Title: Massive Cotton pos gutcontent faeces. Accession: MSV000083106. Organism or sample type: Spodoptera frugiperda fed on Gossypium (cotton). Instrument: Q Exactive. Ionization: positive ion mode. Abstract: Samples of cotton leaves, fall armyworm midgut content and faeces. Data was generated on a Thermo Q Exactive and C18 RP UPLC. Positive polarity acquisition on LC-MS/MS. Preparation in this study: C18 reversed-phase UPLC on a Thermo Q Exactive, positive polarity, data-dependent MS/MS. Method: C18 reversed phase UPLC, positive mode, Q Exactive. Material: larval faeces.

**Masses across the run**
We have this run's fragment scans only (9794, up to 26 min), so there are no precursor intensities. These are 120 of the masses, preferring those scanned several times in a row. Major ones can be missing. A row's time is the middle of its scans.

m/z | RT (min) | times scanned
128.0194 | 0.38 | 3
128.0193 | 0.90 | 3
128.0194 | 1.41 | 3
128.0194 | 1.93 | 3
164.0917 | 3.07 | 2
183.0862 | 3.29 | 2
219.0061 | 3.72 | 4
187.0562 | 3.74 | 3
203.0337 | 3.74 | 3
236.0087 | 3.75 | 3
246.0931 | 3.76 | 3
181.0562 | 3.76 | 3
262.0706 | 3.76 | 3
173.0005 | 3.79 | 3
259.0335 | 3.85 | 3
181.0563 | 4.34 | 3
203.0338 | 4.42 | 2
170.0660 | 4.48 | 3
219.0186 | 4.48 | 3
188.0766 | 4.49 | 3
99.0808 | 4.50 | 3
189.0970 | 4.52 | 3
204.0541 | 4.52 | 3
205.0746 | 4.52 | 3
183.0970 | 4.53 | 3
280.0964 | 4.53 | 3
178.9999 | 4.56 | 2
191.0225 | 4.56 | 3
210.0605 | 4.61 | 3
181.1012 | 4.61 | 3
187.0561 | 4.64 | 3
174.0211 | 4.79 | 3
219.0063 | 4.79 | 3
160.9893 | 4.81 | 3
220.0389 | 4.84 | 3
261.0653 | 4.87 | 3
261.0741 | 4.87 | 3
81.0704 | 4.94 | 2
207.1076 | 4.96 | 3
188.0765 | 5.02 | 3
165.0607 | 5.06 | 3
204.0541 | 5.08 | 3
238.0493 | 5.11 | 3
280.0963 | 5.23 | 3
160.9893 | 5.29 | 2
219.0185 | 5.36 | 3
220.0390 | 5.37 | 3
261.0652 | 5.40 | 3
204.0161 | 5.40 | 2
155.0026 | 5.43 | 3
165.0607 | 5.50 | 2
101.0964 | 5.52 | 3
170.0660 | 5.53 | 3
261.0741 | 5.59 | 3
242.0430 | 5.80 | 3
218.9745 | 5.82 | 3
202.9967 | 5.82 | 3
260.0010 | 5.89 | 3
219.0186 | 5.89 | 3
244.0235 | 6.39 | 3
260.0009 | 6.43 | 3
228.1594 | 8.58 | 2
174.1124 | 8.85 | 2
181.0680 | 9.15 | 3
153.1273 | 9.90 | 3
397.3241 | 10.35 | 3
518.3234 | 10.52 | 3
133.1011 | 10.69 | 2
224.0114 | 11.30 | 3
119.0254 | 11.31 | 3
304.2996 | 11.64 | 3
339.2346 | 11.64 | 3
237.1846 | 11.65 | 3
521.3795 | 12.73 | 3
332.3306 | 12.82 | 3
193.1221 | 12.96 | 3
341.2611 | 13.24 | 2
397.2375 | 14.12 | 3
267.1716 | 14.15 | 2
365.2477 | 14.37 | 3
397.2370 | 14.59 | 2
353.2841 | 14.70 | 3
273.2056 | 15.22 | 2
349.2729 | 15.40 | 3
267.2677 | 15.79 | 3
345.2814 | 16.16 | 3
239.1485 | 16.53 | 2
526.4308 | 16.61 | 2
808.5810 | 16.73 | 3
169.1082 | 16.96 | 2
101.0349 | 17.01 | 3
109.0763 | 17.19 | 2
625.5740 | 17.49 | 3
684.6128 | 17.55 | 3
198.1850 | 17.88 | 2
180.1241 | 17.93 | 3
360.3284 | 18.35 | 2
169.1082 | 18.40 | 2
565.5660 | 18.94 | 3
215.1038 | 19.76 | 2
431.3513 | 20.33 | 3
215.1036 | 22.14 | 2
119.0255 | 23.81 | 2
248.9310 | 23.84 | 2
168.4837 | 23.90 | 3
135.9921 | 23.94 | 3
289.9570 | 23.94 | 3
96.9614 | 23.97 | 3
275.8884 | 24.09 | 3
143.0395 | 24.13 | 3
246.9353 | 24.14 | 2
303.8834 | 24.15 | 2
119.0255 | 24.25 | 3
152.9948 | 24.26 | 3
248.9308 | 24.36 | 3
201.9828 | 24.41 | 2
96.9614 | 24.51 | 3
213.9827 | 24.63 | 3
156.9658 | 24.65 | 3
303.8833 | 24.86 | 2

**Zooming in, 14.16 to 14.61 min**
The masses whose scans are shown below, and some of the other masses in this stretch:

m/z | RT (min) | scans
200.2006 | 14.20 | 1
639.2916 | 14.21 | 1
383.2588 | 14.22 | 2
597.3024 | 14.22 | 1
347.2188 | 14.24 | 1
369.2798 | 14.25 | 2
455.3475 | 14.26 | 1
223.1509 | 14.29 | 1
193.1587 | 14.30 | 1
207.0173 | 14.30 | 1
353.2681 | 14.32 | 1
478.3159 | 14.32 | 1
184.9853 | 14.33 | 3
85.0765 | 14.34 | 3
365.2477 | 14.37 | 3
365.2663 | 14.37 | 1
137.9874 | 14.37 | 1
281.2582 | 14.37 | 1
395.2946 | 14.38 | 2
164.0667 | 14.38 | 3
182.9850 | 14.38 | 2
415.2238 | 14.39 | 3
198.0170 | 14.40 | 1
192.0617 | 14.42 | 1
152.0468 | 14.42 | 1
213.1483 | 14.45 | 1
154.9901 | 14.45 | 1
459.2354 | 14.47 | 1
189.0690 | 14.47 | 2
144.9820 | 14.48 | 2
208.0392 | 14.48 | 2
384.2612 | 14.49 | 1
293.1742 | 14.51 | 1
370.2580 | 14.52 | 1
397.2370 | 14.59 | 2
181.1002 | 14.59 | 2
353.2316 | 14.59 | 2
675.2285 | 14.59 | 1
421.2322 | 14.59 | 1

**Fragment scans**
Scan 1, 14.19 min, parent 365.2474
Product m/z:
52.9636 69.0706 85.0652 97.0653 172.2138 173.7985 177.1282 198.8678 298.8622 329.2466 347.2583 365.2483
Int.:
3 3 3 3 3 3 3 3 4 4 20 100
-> Ion formula probably C20H38NaO2S+. Another ion of the same compound would help confirm this.

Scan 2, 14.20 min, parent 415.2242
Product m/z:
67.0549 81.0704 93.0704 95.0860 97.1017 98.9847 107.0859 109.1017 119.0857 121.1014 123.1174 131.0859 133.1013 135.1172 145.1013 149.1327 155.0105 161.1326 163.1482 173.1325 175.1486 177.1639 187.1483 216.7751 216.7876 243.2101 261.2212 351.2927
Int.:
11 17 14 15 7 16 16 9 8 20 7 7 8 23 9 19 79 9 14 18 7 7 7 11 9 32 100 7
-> Ion formula probably C21H36O6P+. Another ion of the same compound would help confirm this. Confidence 0.88.

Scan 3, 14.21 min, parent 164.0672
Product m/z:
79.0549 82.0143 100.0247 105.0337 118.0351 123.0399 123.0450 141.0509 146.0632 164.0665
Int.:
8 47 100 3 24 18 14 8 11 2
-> Reads as magnesium adduct ion (MgC6H10N3O+). Confidence 0.56.

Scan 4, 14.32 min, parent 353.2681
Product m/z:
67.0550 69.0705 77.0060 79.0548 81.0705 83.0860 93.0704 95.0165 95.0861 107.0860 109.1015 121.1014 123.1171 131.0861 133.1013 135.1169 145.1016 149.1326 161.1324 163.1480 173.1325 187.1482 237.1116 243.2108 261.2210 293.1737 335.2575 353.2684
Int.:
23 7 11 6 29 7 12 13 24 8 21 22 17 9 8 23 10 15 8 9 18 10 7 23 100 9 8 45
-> Lipid MG 18:3 (C21H36O4, [M+H]+); chains and positions are not fixed. Confidence 0.91.

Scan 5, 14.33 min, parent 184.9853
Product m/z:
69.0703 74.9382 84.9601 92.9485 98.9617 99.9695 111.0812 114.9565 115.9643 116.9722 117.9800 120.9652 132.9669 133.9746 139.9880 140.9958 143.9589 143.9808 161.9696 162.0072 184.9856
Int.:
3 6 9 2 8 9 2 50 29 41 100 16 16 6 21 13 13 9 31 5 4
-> Reads as inorganic or metal-containing ion. Confidence 0.80.

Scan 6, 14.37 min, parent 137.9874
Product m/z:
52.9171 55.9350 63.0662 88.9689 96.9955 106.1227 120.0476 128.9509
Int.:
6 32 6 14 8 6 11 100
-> Reads as inorganic or metal-containing ion. Confidence 0.80.

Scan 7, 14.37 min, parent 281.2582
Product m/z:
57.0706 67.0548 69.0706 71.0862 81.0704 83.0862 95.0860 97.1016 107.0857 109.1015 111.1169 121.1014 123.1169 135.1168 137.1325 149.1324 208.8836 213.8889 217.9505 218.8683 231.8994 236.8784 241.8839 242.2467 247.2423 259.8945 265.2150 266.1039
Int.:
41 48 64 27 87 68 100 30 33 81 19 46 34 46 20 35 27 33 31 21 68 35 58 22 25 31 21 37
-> Ranked ion formulas (unconfirmed): C17H33N2O+, score 0.40. Low-mass fragments fit 109.1015 C8H13+, 95.0860 C7H11+, 83.0862 C6H11+, 81.0704 C6H9+, 69.0706 C5H9+.

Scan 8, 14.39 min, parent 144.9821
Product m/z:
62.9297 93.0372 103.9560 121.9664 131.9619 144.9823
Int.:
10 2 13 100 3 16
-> Reads as inorganic or metal-containing ion. Confidence 0.80.

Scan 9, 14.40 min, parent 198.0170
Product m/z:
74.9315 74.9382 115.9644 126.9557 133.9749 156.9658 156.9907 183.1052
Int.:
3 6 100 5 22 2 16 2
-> Reads as inorganic or metal-containing ion. Confidence 0.80.

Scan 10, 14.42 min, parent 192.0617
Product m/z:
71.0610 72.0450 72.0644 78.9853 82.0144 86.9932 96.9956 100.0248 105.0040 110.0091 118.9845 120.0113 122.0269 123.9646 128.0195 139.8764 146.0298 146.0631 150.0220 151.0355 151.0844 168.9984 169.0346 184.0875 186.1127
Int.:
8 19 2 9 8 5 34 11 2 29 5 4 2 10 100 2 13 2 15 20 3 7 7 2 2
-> No annotation.

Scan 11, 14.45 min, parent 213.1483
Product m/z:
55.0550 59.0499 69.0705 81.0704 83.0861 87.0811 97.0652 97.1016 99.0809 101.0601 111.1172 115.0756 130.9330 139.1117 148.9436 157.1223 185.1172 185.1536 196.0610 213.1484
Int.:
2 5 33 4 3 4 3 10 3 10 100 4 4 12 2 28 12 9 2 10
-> Composition C12H21O3+; not identified further. Confidence 1.00.

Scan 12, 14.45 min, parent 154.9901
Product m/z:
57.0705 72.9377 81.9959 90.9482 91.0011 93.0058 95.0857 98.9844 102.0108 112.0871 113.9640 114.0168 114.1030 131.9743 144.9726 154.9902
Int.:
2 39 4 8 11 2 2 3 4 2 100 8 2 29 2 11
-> Reads as inorganic or metal-containing ion. Confidence 0.80.

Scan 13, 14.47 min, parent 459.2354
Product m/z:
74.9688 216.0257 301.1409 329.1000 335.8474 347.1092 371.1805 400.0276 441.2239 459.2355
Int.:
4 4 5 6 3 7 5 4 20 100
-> Ion formula probably C24H36NaO7+.

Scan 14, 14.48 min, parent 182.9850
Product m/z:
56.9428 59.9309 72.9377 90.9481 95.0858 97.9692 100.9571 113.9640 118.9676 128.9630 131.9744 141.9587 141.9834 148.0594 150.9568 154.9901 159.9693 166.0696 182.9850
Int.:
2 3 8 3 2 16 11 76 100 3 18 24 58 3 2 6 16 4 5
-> Reads as inorganic or metal-containing ion. Confidence 0.80.

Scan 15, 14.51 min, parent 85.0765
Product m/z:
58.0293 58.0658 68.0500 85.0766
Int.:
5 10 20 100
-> Ion C4H9N2+, likely [M+H]+ of C4H8N2; structure open. Confidence 0.84.

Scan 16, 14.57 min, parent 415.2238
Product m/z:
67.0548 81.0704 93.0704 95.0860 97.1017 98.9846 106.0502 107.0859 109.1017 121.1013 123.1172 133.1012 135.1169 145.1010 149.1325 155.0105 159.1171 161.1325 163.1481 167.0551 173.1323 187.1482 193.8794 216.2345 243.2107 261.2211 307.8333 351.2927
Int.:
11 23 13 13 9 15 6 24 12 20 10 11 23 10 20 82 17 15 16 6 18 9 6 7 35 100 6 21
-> Ion formula probably C21H36O6P+. Another ion of the same compound would help confirm this. Confidence 0.86.

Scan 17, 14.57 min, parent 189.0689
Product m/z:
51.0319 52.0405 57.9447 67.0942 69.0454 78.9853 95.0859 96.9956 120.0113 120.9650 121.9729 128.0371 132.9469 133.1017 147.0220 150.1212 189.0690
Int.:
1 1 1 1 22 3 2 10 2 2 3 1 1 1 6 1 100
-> Mass differences fit C3H6 to 147.0220. Low-mass fragments fit 95.0859 C7H11+, 69.0454 C3H5N2+.

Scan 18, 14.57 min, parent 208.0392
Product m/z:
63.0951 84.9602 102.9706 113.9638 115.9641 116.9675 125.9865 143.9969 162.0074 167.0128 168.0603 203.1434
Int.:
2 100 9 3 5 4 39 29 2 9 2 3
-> Reads as calcium adduct ion (CaC7H10N3O2+). Confidence 0.80.

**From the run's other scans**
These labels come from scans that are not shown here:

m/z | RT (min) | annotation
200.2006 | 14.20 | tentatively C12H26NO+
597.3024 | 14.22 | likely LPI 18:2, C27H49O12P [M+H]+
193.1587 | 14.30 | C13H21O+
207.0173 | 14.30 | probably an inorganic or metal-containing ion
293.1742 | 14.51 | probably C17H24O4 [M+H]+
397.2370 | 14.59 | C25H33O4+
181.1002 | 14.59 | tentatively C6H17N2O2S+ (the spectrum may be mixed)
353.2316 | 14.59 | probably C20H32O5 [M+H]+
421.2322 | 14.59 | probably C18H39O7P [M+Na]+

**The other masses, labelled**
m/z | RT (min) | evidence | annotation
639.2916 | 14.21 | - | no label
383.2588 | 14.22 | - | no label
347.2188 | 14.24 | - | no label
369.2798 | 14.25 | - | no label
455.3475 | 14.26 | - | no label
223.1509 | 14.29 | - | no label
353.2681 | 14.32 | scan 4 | MG 18:3, C21H36O4 [M+H]+
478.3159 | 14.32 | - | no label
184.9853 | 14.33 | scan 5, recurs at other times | probably an inorganic or metal-containing ion (perhaps background, or a peak's tail)
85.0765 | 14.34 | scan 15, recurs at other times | probably C4H8N2 [M+H]+ (perhaps background, or a peak's tail)
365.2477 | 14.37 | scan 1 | tentatively C20H38NaO2S+
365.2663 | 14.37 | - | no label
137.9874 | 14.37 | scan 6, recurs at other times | probably an inorganic or metal-containing ion (perhaps background, or a peak's tail)
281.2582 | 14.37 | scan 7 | no label
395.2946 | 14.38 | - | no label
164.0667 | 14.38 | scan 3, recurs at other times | probably a magnesium adduct ion (perhaps background, or a peak's tail)
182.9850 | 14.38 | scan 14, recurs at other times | probably an inorganic or metal-containing ion (perhaps background, or a peak's tail)
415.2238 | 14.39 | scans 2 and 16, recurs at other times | tentatively C21H36O6P+ (perhaps background, or a peak's tail)
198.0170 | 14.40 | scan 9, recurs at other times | probably an inorganic or metal-containing ion (perhaps background, or a peak's tail)
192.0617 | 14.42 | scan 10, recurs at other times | no label (perhaps background, or a peak's tail)
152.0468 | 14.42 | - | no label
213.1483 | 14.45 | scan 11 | C12H21O3+
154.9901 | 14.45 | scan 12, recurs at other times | probably an inorganic or metal-containing ion (perhaps background, or a peak's tail)
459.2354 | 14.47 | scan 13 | tentatively C24H36NaO7+
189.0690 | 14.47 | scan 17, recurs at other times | no label (perhaps background, or a peak's tail)
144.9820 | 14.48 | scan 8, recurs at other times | probably an inorganic or metal-containing ion (perhaps background, or a peak's tail)
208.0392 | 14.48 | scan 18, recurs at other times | probably a calcium adduct ion (perhaps background, or a peak's tail)
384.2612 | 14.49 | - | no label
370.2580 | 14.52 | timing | probably [M+NH4]+ of the molecule that gives 353.2316 (C20H32O5)
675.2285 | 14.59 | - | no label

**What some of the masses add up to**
- At 14.59 min, 2 masses probably come from one molecule, C20H32O5: 353.2316 [M+H]+ and 370.2580 [M+NH4]+.